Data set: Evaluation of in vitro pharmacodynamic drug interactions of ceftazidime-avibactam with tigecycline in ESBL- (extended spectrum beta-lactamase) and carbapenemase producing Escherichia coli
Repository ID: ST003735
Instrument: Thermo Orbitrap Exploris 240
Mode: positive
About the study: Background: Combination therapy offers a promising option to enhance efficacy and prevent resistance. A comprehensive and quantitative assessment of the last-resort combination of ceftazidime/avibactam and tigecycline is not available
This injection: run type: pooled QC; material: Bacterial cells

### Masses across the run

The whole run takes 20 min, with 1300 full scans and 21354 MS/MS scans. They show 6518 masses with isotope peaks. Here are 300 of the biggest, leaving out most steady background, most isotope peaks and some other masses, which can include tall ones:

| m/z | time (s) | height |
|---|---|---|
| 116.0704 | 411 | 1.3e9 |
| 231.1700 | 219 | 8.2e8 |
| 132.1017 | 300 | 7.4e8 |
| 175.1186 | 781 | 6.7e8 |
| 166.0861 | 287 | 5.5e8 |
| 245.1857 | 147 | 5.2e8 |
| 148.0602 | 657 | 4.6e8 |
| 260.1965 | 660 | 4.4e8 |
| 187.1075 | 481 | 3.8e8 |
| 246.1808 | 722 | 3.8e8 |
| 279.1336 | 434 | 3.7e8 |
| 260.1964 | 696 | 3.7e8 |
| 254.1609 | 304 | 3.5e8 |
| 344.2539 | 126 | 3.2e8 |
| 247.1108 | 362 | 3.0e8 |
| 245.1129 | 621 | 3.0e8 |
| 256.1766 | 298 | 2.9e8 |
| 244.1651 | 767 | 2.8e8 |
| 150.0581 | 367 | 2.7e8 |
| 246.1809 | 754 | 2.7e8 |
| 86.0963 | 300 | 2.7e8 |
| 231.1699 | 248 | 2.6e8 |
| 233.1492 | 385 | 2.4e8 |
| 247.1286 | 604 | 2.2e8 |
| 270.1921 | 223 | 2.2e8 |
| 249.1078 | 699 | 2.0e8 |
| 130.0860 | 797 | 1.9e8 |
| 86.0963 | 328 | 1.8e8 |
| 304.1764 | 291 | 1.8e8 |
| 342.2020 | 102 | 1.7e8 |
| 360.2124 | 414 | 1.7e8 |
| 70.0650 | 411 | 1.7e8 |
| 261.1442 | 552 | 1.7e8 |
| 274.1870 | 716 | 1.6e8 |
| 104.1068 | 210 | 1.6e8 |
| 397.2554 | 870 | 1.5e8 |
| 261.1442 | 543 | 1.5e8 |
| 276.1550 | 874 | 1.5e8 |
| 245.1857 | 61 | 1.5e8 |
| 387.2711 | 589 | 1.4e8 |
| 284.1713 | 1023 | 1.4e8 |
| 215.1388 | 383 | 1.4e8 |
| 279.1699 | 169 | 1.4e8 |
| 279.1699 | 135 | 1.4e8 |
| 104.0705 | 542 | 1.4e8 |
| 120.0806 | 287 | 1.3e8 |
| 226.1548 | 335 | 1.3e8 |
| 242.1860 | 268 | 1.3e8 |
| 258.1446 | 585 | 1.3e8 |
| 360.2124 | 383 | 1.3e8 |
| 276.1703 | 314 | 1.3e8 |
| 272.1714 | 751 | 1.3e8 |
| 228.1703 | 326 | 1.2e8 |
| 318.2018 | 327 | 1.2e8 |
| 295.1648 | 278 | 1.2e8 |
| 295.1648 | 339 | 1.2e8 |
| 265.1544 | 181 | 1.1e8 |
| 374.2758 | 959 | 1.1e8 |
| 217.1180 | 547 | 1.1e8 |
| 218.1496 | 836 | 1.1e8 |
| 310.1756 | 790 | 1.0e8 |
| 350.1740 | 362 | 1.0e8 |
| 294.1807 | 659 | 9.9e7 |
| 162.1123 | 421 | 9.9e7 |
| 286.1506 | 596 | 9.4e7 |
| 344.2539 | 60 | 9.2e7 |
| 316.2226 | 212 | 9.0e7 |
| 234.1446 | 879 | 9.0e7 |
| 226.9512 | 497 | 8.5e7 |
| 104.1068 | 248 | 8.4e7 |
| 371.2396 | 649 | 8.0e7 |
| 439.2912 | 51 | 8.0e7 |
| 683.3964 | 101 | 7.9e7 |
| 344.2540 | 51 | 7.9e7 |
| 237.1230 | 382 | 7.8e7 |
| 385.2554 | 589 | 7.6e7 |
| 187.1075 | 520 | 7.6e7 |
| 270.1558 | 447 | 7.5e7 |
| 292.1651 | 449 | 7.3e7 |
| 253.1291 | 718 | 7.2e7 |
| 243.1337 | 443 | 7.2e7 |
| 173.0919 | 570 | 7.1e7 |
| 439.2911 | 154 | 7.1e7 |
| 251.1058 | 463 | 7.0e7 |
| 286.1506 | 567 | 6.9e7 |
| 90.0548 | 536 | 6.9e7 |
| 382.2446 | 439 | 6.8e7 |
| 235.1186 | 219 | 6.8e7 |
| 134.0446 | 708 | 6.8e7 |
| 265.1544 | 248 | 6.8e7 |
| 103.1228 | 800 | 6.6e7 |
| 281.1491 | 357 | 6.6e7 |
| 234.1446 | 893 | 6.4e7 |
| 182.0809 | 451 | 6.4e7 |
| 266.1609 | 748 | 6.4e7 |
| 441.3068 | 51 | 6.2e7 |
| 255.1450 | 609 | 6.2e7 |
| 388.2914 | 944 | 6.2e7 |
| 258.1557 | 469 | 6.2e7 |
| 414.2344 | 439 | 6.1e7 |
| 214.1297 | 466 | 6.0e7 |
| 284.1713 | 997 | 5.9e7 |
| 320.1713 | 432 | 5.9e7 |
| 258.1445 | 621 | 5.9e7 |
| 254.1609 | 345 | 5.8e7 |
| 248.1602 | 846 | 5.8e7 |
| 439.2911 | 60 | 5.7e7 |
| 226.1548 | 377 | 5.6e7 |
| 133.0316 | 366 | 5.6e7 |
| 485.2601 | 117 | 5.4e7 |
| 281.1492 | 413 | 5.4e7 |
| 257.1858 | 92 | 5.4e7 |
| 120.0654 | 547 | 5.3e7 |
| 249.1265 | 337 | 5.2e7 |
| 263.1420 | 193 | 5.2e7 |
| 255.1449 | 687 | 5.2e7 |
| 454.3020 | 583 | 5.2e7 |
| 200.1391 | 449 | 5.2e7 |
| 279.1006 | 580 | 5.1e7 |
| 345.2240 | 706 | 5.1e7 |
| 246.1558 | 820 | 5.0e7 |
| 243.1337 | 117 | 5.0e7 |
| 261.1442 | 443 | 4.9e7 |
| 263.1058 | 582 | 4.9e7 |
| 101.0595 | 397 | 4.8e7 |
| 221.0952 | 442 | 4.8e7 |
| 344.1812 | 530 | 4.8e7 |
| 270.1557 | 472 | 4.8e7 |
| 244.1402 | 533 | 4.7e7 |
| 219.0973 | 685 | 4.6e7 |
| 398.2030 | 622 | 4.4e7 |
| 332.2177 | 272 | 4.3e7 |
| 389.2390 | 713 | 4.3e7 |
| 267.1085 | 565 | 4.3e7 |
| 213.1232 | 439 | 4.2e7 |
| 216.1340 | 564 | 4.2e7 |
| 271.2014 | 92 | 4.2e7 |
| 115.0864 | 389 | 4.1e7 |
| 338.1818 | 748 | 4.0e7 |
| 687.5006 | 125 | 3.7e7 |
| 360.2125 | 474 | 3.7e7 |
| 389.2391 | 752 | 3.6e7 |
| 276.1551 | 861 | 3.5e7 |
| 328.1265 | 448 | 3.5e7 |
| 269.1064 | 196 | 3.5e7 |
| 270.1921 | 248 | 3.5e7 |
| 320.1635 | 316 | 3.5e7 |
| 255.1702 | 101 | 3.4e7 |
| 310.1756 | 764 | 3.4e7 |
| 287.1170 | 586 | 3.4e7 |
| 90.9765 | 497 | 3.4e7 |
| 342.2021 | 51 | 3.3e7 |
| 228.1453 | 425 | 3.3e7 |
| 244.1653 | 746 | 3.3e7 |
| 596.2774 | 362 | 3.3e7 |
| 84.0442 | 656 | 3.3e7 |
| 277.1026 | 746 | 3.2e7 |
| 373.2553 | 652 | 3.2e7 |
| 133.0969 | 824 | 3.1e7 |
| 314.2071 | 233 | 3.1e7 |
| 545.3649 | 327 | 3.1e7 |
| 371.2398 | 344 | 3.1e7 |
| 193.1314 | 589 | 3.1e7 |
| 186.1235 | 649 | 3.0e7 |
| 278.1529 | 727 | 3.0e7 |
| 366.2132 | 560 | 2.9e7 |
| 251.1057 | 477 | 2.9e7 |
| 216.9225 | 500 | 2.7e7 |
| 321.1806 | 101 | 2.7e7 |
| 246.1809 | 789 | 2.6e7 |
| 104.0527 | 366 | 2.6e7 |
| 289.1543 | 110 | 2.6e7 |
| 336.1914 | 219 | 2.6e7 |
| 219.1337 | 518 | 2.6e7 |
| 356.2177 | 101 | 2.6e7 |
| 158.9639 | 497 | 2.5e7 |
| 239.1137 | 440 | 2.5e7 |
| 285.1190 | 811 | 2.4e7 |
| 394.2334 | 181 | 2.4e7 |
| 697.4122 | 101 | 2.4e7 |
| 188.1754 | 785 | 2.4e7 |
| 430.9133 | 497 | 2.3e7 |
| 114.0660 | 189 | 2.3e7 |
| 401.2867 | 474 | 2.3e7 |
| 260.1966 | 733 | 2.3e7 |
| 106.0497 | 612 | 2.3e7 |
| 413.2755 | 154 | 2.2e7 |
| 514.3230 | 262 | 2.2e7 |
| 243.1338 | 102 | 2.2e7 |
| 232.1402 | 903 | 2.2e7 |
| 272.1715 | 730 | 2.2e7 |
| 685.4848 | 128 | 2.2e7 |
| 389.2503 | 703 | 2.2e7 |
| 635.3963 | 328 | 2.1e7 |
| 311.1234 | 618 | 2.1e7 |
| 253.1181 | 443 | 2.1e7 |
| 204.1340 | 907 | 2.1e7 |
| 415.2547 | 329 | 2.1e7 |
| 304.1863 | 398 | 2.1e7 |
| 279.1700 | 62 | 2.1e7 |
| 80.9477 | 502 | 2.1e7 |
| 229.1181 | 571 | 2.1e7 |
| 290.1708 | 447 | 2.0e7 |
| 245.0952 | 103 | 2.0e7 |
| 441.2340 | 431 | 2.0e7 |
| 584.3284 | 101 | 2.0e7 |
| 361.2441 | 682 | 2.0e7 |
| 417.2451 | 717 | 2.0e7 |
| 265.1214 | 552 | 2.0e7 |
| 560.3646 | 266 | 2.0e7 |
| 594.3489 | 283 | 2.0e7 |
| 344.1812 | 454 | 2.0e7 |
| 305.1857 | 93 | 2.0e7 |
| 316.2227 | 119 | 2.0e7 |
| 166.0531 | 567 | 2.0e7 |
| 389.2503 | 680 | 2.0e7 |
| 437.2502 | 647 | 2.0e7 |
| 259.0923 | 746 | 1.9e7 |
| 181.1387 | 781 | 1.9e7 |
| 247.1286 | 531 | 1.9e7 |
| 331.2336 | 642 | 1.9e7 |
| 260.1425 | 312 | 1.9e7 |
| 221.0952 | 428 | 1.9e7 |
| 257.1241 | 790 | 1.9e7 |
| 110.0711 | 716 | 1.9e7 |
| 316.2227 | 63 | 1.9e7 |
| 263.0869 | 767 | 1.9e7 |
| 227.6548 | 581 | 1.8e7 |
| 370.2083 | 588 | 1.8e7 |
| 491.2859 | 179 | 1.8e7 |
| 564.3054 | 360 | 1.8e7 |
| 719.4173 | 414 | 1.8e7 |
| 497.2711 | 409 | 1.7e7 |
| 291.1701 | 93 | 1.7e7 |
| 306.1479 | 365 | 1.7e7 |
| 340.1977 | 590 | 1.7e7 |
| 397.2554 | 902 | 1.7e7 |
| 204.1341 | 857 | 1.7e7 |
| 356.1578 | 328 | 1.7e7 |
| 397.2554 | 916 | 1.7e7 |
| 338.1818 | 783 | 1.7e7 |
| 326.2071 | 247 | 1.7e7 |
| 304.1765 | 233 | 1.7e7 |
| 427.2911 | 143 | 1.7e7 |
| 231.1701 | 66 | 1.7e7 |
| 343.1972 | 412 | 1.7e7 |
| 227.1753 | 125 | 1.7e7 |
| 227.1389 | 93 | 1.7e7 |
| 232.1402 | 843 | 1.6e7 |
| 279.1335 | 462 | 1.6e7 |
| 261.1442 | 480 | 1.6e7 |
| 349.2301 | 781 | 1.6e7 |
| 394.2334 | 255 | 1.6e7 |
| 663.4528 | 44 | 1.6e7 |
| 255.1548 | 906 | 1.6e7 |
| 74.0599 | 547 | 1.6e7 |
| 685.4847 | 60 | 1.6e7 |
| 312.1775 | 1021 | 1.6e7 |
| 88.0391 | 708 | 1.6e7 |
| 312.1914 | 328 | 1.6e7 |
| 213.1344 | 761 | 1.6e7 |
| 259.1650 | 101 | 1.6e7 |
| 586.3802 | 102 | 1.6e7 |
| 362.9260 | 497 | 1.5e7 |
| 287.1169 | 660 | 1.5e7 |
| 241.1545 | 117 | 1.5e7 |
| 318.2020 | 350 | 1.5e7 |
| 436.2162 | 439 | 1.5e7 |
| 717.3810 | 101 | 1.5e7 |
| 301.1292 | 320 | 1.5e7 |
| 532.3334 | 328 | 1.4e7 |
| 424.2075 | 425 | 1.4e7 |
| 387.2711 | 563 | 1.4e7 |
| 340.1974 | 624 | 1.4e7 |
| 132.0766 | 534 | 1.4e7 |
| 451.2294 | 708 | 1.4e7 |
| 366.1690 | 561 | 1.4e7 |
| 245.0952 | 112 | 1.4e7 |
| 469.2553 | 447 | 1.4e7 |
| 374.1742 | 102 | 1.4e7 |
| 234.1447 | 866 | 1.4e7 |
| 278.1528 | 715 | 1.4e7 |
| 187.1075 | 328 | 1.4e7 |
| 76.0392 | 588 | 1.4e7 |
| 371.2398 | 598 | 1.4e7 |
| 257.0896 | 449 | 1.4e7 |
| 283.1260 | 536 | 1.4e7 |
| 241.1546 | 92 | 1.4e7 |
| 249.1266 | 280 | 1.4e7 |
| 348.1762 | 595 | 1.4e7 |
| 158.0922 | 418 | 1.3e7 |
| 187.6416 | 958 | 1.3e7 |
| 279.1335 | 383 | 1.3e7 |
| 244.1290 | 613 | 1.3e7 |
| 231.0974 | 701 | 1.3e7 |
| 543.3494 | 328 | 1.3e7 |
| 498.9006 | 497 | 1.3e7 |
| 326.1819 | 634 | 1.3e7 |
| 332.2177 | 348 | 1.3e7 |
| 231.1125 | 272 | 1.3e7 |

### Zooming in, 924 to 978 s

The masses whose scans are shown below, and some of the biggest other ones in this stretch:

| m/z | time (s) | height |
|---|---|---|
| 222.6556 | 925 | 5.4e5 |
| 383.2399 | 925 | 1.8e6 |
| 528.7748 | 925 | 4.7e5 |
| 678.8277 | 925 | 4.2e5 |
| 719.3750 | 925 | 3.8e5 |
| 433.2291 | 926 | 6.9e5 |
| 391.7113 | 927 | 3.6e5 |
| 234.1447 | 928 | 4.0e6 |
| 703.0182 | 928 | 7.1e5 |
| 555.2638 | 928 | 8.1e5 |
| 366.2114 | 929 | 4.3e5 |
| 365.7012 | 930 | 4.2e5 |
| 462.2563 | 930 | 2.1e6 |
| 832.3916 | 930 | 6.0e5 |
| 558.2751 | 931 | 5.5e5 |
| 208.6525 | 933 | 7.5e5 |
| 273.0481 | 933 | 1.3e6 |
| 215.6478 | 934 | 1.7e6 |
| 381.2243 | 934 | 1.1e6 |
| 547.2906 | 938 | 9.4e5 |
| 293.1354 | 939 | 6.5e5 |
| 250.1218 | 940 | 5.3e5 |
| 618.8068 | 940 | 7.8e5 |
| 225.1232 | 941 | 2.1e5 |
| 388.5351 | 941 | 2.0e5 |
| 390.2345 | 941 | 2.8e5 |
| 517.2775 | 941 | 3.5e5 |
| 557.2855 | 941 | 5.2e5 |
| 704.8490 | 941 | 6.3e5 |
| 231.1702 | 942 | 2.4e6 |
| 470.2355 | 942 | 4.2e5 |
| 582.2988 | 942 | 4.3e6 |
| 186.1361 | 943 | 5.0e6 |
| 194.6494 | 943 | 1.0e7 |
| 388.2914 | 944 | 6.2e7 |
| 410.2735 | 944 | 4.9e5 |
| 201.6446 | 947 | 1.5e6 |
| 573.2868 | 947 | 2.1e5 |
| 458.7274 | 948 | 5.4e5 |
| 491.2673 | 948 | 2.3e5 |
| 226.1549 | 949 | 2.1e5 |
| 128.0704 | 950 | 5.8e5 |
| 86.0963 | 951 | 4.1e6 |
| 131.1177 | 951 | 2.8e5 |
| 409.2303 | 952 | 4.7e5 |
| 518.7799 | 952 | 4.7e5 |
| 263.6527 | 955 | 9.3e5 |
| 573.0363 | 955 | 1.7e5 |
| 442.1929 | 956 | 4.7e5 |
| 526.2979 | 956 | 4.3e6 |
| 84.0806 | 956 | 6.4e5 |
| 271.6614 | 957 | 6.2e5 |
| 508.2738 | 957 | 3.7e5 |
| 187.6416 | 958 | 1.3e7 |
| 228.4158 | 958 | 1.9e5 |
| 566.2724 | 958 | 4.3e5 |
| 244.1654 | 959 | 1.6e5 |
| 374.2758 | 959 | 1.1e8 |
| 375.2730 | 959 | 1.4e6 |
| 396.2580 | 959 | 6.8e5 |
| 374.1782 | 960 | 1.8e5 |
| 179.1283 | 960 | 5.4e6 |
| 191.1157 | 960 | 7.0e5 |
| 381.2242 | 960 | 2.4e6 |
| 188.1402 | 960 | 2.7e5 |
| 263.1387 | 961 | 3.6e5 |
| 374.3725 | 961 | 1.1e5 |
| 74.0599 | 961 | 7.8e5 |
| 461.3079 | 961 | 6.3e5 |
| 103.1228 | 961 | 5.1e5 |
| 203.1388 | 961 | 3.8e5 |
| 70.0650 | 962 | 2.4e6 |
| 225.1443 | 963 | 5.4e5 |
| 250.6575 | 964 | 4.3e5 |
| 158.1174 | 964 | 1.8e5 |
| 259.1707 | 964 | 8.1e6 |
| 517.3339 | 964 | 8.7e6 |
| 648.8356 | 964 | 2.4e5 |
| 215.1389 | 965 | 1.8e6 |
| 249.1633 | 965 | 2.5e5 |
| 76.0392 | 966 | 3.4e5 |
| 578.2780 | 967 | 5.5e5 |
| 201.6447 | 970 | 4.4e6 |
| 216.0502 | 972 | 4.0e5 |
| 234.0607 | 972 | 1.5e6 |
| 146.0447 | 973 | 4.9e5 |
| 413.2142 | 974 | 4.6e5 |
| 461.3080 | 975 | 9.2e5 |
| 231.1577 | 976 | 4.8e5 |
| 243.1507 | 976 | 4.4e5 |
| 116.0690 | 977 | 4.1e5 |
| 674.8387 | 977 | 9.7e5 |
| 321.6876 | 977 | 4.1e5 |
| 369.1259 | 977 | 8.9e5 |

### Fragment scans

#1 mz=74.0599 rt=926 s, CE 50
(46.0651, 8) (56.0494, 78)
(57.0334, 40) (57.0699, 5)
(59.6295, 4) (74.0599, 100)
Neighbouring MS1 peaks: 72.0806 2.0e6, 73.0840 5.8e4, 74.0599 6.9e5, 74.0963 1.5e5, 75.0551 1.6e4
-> Likely formula C3H7NO ([M+H]+, ion C3H8NO+). (p = 0.89).
Assigned peaks:
  46.0651: C2H8N+ (loss of CO)
  56.0494: C3H6N+ (loss of H2O)
  57.0334: C3H5O+ (loss of NH3)
  74.0599: C3H8NO+ (precursor)
Possible structures for C3H7NO [M+H]+ (probability):
  0.39 Aminoacetone, CC(=O)CN
  0.09 Propanamide, CCC(N)=O
  0.03 2-aminoprop-2-en-1-ol, C=C(N)CO
  0.49 something else

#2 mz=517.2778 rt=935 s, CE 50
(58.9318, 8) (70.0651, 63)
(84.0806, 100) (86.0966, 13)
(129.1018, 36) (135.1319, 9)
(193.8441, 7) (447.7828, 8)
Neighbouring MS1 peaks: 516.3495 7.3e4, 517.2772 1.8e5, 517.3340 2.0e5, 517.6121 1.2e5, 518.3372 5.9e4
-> Low-mass fragments fit 129.1018 C6H13N2O+, 86.0966 C5H12N+, 84.0806 C5H10N+, 70.0651 C4H8N+. The spectrum may be mixed.

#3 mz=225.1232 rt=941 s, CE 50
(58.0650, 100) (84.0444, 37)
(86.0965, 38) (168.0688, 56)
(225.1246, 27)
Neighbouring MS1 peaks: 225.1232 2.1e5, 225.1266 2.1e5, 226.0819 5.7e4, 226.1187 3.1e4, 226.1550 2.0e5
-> Ion formula C11H17N2O3+; adduct and structure open. A better scan would help confirm this. (p = 0.96) The spectrum may be mixed.
Assigned peaks:
  58.0650: C3H8N+
  84.0444: C4H6NO+
  86.0965: C5H12N+
  225.1246: C11H17N2O3+ (precursor)

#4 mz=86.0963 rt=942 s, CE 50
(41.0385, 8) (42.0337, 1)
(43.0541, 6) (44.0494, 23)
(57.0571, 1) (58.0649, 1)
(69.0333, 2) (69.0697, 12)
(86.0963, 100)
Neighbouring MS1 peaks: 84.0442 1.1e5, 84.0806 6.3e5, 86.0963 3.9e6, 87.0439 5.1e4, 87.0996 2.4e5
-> Ion formula C5H12N+; adduct and structure open. (p = 1.00).
Assigned peaks:
  41.0385: C3H5+ (loss of C2H7N)
  42.0337: C2H4N+ (loss of C3H8)
  43.0541: C3H7+ (loss of C2H5N)
  44.0494: C2H6N+ (loss of C3H6)
  58.0649: C3H8N+ (loss of C2H4)
  69.0697: C5H9+ (loss of NH3)
  86.0963: C5H12N+ (precursor)

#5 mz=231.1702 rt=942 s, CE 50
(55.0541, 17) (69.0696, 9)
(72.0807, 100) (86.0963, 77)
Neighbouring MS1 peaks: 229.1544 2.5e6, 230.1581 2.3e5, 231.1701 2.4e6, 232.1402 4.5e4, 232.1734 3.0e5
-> [M+H]+, C11H22N2O3, N(C(=O)C(N)C(C)C)C(C(=O)O)C(C)CC, ValylIsoleucine [level 2] Regioisomers cannot be ruled out by MS2. (Carboxylic acids and derivatives).
Assigned peaks:
  55.0541: C4H7+
  72.0807: C4H10N+
  86.0963: C5H12N+

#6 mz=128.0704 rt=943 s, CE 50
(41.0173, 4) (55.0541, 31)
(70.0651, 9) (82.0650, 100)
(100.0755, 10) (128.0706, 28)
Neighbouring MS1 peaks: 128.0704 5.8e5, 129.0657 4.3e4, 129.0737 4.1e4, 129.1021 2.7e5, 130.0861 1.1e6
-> Ion formula C6H10NO2+; adduct and structure open. (p = 1.00).
Assigned peaks:
  55.0541: C4H7+ (loss of C2H3NO2)
  70.0651: C4H8N+ (loss of C2H2O2)
  82.0650: C5H8N+ (loss of CH2O2)
  100.0755: C5H10NO+ (loss of CO)
  128.0706: C6H10NO2+ (precursor)
Possible structures (probability):
  0.31 O=C(O)C1=NCCCC1 as [M+H]+
  0.07 Isoguvacine, O=C(O)C1=CCNCC1 as [M+H]+
  0.04 O=C(O)C1CCC(O)CN1 as [M+H-H2O]+
  0.04 4-Methylene-proline, C=C1CNC(C(=O)O)C1 as [M+H]+
  0.54 something else

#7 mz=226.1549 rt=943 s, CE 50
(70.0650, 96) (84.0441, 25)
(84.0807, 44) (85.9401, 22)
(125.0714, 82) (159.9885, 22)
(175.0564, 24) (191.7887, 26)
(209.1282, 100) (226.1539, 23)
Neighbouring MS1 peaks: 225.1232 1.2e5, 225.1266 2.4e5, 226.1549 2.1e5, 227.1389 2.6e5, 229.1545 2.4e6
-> Ion formula C11H20N3O2+; adduct and structure open. (p = 0.94).
Assigned peaks:
  70.0650: C4H8N+
  84.0441: C4H6NO+
  84.0807: C5H10N+
  125.0714: C6H9N2O+
  209.1282: C11H17N2O2+ (loss of NH3)
  226.1539: C11H20N3O2+ (precursor)

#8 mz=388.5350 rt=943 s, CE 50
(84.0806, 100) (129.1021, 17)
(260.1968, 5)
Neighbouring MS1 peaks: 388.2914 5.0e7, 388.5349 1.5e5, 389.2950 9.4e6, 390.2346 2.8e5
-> Low-mass fragments fit 129.1021 C6H13N2O+, 84.0806 C5H10N+. The spectrum may be mixed.

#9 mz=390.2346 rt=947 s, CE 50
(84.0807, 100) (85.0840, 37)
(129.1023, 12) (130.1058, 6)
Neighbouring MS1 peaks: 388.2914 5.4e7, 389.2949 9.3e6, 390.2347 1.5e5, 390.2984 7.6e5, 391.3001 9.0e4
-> [M+H]+ of C16H31N5O6; a weak lead is aspartyllysyllysine, NCCCCC(NC(=O)C(CCCCN)NC(=O)C(N)CC(=O)O)C(=O)O or something close to it. (p = 0.51) The spectrum may be mixed.
Assigned peaks:
  84.0807: C5H10N+
  129.1023: C6H13N2O+

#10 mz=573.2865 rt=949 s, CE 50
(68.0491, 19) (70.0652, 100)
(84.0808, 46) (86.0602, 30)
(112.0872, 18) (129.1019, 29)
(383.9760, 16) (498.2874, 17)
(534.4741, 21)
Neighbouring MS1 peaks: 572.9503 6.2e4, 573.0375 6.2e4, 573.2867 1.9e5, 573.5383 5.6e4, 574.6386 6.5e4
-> Ion formula probably C24H41N6O10+. (p = 0.58) The spectrum may be mixed.
Assigned peaks:
  68.0491: C4H6N+
  70.0652: C4H8N+
  84.0808: C5H10N+
  86.0602: C4H8NO+
  112.0872: C5H10N3+
  129.1019: C6H13N2O+

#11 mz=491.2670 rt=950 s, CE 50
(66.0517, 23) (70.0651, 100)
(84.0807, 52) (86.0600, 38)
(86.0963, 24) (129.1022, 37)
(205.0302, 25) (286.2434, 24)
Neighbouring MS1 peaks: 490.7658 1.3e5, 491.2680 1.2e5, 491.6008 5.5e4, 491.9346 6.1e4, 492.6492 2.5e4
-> Low-mass fragments fit 129.1022 C6H13N2O+, 86.0963 C5H12N+, 86.0600 C4H8NO+, 84.0807 C5H10N+, 70.0651 C4H8N+.

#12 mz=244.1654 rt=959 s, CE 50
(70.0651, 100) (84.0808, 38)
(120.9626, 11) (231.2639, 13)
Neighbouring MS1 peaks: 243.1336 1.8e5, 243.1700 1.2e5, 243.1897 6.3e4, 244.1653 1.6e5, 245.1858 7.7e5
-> Likely formula C11H21N3O3 ([M+H]+, ion C11H22N3O3+). (p = 0.71).
Assigned peaks:
  70.0651: C4H8N+
  84.0808: C5H10N+
Possible structures for C11H21N3O3 [M+H]+ (probability):
  0.44 prolyllysine, NCCCCC(NC(=O)C1CCCN1)C(=O)O
  0.56 something else

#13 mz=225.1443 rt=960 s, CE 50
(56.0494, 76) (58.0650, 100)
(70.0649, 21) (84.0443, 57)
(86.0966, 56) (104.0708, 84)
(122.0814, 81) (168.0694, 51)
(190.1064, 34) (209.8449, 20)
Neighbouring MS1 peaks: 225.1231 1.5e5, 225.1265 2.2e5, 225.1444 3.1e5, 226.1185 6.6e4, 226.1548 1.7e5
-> Precursor loses H2O + NH3 to 190.1064. Candidate ion formulas, none certain: C8H21N2O5+ 0.82. Assuming C8H21N2O5+: fragments: 190.1064 C8H16NO4+, 122.0814 C4H12NO3+, 104.0708 C4H10NO2+, 86.0966 C5H12N+, 84.0443 C4H6NO+, 70.0649 C4H8N+, 58.0650 C3H8N+, 56.0494 C3H6N+. The spectrum may be mixed.

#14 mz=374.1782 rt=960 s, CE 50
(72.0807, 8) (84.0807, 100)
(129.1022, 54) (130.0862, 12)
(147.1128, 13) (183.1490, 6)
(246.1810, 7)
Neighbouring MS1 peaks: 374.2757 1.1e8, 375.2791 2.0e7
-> Low-mass fragments fit 147.1128 C6H15N2O2+, 130.0862 C6H12NO2+, 129.1022 C6H13N2O+, 84.0807 C5H10N+, 72.0807 C4H10N+. The spectrum may be mixed.

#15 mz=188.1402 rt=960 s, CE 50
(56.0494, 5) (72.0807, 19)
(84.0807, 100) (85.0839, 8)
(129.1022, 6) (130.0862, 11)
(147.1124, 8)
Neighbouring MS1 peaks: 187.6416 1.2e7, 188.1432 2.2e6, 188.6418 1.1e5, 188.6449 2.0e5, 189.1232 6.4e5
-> Low-mass fragments fit 147.1124 C6H15N2O2+, 130.0862 C6H12NO2+, 129.1022 C6H13N2O+, 84.0807 C5H10N+, 72.0807 C4H10N+. The spectrum may be mixed.

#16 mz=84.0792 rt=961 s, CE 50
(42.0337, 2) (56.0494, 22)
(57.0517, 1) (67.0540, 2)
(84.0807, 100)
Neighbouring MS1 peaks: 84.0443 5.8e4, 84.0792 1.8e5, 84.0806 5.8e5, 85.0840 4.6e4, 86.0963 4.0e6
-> Likely formula C5H9N ([M+H]+, ion C5H10N+). (p = 0.86).
Assigned peaks:
  42.0337: C2H4N+ (loss of C3H6)
  56.0494: C3H6N+ (loss of C2H4)
  67.0540: C5H7+ (loss of NH3)
  84.0807: C5H10N+ (precursor)
Possible structures for C5H9N [M+H]+ (probability):
  0.11 Pentanenitrile, CCCCC#N
  0.05 2-ethyl-3-methyl-2H-azirine, CCC1N=C1C
  0.05 2-Methylbutyronitrile, CCC(C)C#N
  0.79 something else

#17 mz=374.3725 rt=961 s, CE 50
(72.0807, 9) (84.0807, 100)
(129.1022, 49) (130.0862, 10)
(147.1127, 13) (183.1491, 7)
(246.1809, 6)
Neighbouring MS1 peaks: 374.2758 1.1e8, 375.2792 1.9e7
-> Low-mass fragments fit 147.1127 C6H15N2O2+, 130.0862 C6H12NO2+, 129.1022 C6H13N2O+, 84.0807 C5H10N+, 72.0807 C4H10N+. The spectrum may be mixed.

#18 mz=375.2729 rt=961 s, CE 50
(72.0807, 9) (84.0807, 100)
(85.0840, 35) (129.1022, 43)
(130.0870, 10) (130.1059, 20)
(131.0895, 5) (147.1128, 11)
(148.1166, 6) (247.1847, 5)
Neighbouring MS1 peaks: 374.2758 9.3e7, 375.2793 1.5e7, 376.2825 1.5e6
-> Low-mass fragments fit 147.1128 C6H15N2O2+, 129.1022 C6H13N2O+, 84.0807 C5H10N+, 72.0807 C4H10N+. The spectrum may be mixed.

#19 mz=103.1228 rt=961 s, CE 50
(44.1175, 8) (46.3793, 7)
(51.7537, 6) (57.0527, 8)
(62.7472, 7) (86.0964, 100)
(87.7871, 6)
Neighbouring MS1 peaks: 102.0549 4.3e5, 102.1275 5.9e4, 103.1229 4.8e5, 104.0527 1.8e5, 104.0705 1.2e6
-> Likely formula C5H14N2 ([M+H]+, ion C5H15N2+). (p = 0.92). Class: Organonitrogen compounds.
Assigned peaks:
  86.0964: C5H12N+ (loss of NH3)
Possible structures for C5H14N2 [M+H]+ (probability):
  0.13 Cadaverine, NCCCCCN
  0.03 Dimethylaminopropylamine, CN(C)CCCN
  0.84 something else

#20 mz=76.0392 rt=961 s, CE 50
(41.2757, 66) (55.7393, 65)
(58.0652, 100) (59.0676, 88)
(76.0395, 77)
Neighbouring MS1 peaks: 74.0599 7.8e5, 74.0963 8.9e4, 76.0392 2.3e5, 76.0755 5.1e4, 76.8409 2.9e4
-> Ion formula probably C2H6NO2+. Some main peaks are unassigned, so the spectrum may be mixed.

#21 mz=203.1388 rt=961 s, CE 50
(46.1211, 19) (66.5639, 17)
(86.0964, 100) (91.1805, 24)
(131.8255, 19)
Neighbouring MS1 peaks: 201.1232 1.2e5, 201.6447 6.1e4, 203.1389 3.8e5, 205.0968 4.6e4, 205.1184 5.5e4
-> Likely formula C9H18N2O3 ([M+H]+, ion C9H19N2O3+). (p = 0.93). Class: Carboxylic acids and derivatives. A better scan would help confirm this.
Assigned peaks:
  86.0964: C5H12N+
Possible structures for C9H18N2O3 [M+H]+ (probability):
  0.22 Ala-Ile, CCC(C)C(NC(=O)C(C)N)C(=O)O
  0.04 Ala-Leu, CC(C)CC(NC(=O)C(C)N)C(=O)O
  0.74 something else

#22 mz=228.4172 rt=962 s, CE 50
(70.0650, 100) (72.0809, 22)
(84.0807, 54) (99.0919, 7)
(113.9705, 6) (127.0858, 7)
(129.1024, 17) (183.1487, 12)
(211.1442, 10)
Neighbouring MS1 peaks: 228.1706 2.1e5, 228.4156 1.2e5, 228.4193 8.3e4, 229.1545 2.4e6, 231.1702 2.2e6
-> Unassigned. The spectrum may be mixed.

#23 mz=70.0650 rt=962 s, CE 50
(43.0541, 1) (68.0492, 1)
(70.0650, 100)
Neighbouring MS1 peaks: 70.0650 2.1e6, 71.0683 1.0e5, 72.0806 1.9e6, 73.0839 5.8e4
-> Ion formula C4H8N+; adduct and structure open. Possibly formed in the source. (p = 0.99).
Assigned peaks:
  43.0541: C3H7+ (loss of HCN)
  70.0650: C4H8N+ (precursor)

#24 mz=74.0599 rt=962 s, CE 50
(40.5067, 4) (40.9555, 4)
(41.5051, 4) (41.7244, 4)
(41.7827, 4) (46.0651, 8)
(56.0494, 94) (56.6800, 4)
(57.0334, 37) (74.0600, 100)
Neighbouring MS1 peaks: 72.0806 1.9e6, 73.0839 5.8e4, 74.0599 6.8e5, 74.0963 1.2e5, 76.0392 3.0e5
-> Likely formula C3H7NO ([M+H]+, ion C3H8NO+). (p = 0.89).
Assigned peaks:
  46.0651: C2H8N+ (loss of CO)
  56.0494: C3H6N+ (loss of H2O)
  57.0334: C3H5O+ (loss of NH3)
  74.0600: C3H8NO+ (precursor)
Possible structures for C3H7NO [M+H]+ (probability):
  0.39 Aminoacetone, CC(=O)CN
  0.09 Propanamide, CCC(N)=O
  0.03 2-aminoprop-2-en-1-ol, C=C(N)CO
  0.49 something else

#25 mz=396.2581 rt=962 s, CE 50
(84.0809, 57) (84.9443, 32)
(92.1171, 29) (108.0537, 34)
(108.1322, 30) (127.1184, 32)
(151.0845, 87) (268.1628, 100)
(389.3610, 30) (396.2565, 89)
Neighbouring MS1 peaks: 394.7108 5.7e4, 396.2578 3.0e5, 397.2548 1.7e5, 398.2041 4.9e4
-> Likely formula C17H35N5O4 ([M+Na]+, ion C17H35N5NaO4+). A better scan would help confirm this. (p = 0.92).
Assigned peaks:
  84.0809: C5H10N+
  108.0537: C3H7N3Na+
  151.0845: C6H12N2NaO+
  268.1628: C11H23N3NaO3+
  396.2565: C17H35N5NaO4+ (precursor)
Possible structures for C17H35N5O4 [M+Na]+ (probability):
  0.22 lysylvalyllysine, CC(C)C(NC(=O)C(N)CCCCN)C(=O)NC(CCCCN)C(=O)O
  0.78 something else

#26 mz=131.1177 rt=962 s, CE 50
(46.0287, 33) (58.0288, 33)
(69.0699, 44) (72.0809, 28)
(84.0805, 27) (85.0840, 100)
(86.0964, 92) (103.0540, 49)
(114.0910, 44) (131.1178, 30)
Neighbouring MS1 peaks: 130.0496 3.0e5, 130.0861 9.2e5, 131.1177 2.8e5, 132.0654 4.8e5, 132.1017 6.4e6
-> Likely formula C6H14N2O ([M+H]+, ion C6H15N2O+). (p = 0.95).
Assigned peaks:
  46.0287: CH4NO+ (loss of C5H11N)
  58.0288: C2H4NO+ (loss of C4H11N)
  69.0699: C5H9+ (loss of CH6N2O)
  72.0809: C4H10N+ (loss of C2H5NO)
  84.0805: C5H10N+ (loss of CH5NO)
  86.0964: C5H12N+ (loss of CH3NO)
  114.0910: C6H12NO+ (loss of NH3)
  131.1178: C6H15N2O+ (precursor)
Possible structures for C6H14N2O [M+H]+ (probability):
  0.45 N-(5-aminopentyl)formamide, NCCCCCNC=O
  0.55 something else

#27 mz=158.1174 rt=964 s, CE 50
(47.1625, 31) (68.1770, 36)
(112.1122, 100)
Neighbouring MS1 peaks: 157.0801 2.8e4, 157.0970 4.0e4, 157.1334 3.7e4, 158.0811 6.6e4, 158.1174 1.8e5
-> Likely formula C8H15NO2 ([M+H]+, ion C8H16NO2+). (p = 0.73). Class: Carboxylic acids and derivatives. A better scan would help confirm this.
Assigned peaks:
  112.1122: C7H14N+ (loss of CH2O2)
Possible structures for C8H15NO2 [M+H]+ (probability):
  0.07 3,4-dimethylpiperidine-2-carboxylic acid, CC1CCNC(C(=O)O)C1C
  0.03 2-piperidin-1-ylpropanoic acid, CC(C(=O)O)N1CCCCC1
  0.03 2-[methyl(prop-2-enyl)amino]butanoic acid, C=CCN(C)C(CC)C(=O)O
  0.87 something else

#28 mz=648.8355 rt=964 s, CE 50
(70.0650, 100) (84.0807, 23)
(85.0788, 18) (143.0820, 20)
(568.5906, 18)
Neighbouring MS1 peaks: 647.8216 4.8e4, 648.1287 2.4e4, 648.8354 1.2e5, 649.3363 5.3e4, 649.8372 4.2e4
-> Low-mass fragments fit 84.0807 C5H10N+, 70.0650 C4H8N+.

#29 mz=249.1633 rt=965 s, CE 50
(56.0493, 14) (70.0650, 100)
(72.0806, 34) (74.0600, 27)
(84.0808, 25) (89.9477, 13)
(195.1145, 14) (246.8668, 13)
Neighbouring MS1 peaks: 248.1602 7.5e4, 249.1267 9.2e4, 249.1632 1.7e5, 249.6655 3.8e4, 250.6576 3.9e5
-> Low-mass fragments fit 84.0808 C5H10N+, 74.0600 C3H8NO+, 72.0806 C4H10N+, 70.0650 C4H8N+, 56.0493 C3H6N+.

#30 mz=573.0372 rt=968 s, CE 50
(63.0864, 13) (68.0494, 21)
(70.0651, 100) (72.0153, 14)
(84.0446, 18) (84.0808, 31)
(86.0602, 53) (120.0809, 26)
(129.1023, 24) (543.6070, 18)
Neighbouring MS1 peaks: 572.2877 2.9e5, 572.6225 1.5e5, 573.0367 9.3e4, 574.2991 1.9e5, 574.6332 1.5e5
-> Low-mass fragments fit 129.1023 C6H13N2O+, 120.0809 C8H10N+, 86.0602 C4H8NO+, 84.0808 C5H10N+, 84.0446 C4H6NO+, 70.0651 C4H8N+, 68.0494 C4H6N+. The spectrum may be mixed.

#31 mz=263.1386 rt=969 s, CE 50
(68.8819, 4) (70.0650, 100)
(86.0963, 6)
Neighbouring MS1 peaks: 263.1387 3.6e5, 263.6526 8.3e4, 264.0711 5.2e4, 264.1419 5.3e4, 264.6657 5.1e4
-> Ion formula probably C14H19N2O3+. (p = 0.68).
Assigned peaks:
  70.0650: C4H8N+
  86.0963: C5H12N+

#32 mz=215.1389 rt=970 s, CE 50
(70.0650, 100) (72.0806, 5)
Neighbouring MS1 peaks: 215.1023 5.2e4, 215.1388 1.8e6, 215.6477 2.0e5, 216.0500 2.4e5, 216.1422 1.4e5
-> Likely H-Pro-Val-OH, CC(C)C(NC(=O)C1CCCN1)C(=O)O or a close isomer (C10H18N2O3, [M+H]+). (p = 0.78). Class: Carboxylic acids and derivatives.
Assigned peaks:
  70.0650: C4H8N+
  72.0806: C4H10N+

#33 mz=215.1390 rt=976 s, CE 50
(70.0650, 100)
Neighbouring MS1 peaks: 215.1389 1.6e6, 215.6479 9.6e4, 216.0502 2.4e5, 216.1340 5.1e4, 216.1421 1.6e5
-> Likely H-Pro-Val-OH, CC(C)C(NC(=O)C1CCCN1)C(=O)O or a close isomer (C10H18N2O3, [M+H]+). (p = 0.78).
Assigned peaks:
  70.0650: C4H8N+

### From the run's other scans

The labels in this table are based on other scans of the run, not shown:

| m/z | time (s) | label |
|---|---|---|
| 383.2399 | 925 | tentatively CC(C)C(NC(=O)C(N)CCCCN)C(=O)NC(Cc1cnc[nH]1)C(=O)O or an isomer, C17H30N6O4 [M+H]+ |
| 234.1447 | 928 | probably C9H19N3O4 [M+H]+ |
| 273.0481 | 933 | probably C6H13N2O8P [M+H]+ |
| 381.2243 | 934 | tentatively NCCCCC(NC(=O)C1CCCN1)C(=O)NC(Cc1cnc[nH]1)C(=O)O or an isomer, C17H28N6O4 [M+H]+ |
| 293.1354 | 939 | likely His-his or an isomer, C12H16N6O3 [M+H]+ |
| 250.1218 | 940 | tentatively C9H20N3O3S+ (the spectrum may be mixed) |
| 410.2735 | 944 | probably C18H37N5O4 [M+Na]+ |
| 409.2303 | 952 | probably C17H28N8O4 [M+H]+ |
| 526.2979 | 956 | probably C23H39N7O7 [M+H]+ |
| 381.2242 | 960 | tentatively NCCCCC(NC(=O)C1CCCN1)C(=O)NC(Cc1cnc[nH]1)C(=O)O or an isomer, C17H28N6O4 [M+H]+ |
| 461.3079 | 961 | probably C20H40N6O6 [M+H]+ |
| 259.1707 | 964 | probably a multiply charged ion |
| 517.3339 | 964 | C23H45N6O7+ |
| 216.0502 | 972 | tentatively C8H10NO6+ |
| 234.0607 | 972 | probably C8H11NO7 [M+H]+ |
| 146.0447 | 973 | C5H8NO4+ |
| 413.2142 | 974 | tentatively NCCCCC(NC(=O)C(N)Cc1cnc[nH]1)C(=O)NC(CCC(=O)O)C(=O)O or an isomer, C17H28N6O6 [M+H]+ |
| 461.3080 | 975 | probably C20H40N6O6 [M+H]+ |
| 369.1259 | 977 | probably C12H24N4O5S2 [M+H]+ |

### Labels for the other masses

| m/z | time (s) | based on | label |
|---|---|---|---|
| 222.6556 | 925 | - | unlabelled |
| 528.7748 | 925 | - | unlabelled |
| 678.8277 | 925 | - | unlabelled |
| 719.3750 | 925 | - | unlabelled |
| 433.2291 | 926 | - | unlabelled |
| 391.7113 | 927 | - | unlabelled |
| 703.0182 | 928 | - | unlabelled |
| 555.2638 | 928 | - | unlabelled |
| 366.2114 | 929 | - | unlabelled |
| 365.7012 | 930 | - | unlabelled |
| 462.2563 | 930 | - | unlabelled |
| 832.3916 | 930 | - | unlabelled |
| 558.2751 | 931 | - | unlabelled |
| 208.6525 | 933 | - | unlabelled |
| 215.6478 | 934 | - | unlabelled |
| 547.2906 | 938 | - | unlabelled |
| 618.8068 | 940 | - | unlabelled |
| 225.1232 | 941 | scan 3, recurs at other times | probably C11H17N2O3+ (the spectrum may be mixed) (perhaps background, or a peak's tail) |
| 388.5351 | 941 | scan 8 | unlabelled |
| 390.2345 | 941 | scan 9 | tentatively aspartyllysyllysine or an isomer, C16H31N5O6 [M+H]+ (the spectrum may be mixed) |
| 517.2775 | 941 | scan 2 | unlabelled |
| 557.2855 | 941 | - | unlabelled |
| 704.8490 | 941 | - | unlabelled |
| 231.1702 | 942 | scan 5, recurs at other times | putatively ValylIsoleucine or an isomer, C11H22N2O3 [M+H]+ (perhaps background, or a peak's tail) |
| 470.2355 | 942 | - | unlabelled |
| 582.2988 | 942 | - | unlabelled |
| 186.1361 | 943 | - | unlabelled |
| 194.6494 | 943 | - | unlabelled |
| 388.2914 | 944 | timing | probably [M+H]+ of the molecule that gives 410.2735 (C18H37N5O4) |
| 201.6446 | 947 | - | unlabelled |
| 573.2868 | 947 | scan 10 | tentatively C24H41N6O10+ (the spectrum may be mixed) |
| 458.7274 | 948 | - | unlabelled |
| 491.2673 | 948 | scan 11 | unlabelled |
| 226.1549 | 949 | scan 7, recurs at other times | C11H20N3O2+ (perhaps background, or a peak's tail) |
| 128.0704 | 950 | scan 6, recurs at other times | C6H10NO2+ (perhaps background, or a peak's tail) |
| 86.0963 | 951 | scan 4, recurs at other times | C5H12N+ (perhaps background, or a peak's tail) |
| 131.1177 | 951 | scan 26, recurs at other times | probably C6H14N2O [M+H]+ (perhaps background, or a peak's tail) |
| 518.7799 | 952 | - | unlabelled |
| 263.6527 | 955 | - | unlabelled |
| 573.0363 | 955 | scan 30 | unlabelled |
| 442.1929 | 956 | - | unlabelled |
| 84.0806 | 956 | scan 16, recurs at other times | probably C5H9N [M+H]+ (perhaps background, or a peak's tail) |
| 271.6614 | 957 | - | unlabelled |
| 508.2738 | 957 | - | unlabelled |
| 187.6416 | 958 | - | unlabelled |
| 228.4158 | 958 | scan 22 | unlabelled |
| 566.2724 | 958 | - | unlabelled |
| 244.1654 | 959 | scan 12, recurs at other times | probably C11H21N3O3 [M+H]+ (perhaps background, or a peak's tail) |
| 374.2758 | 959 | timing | probably [M+H]+ of the molecule that gives 396.2580 (C17H35N5O4) |
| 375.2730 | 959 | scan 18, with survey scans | probably an isotope peak of 374.2758 |
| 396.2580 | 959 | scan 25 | probably C17H35N5O4 [M+Na]+ |
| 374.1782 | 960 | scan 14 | unlabelled |
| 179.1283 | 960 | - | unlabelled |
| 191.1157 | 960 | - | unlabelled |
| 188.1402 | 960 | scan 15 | unlabelled |
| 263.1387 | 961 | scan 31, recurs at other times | tentatively C14H19N2O3+ (perhaps background, or a peak's tail) |
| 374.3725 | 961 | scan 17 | unlabelled |
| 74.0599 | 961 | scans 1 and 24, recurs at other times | probably C3H7NO [M+H]+ (perhaps background, or a peak's tail) |
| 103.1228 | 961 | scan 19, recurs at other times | probably C5H14N2 [M+H]+ (perhaps background, or a peak's tail) |
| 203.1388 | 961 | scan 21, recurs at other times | probably C9H18N2O3 [M+H]+ (perhaps background, or a peak's tail) |
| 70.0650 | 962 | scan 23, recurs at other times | C4H8N+ (perhaps background, or a peak's tail) |
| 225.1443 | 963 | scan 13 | unlabelled |
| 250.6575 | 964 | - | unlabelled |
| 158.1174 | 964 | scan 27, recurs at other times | probably C8H15NO2 [M+H]+ (perhaps background, or a peak's tail) |
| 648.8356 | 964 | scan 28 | unlabelled |
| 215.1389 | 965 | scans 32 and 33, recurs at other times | likely H-Pro-Val-OH or an isomer, C10H18N2O3 [M+H]+ (perhaps background, or a peak's tail) |
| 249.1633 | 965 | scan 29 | unlabelled |
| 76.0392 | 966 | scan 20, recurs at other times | tentatively C2H6NO2+ (the spectrum may be mixed) (perhaps background, or a peak's tail) |
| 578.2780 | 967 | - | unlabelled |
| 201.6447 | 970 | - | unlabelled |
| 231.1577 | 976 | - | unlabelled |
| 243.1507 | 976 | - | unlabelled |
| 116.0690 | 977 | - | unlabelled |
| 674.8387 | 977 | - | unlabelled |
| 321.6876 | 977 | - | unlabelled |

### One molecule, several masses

- At 944 s, 2 masses probably come from one molecule, C18H37N5O4: 410.2735 [M+Na]+ and 388.2914 [M+H]+.
- At 959 s, 2 masses probably come from one molecule, C17H35N5O4: 396.2580 [M+Na]+ and 374.2758 [M+H]+.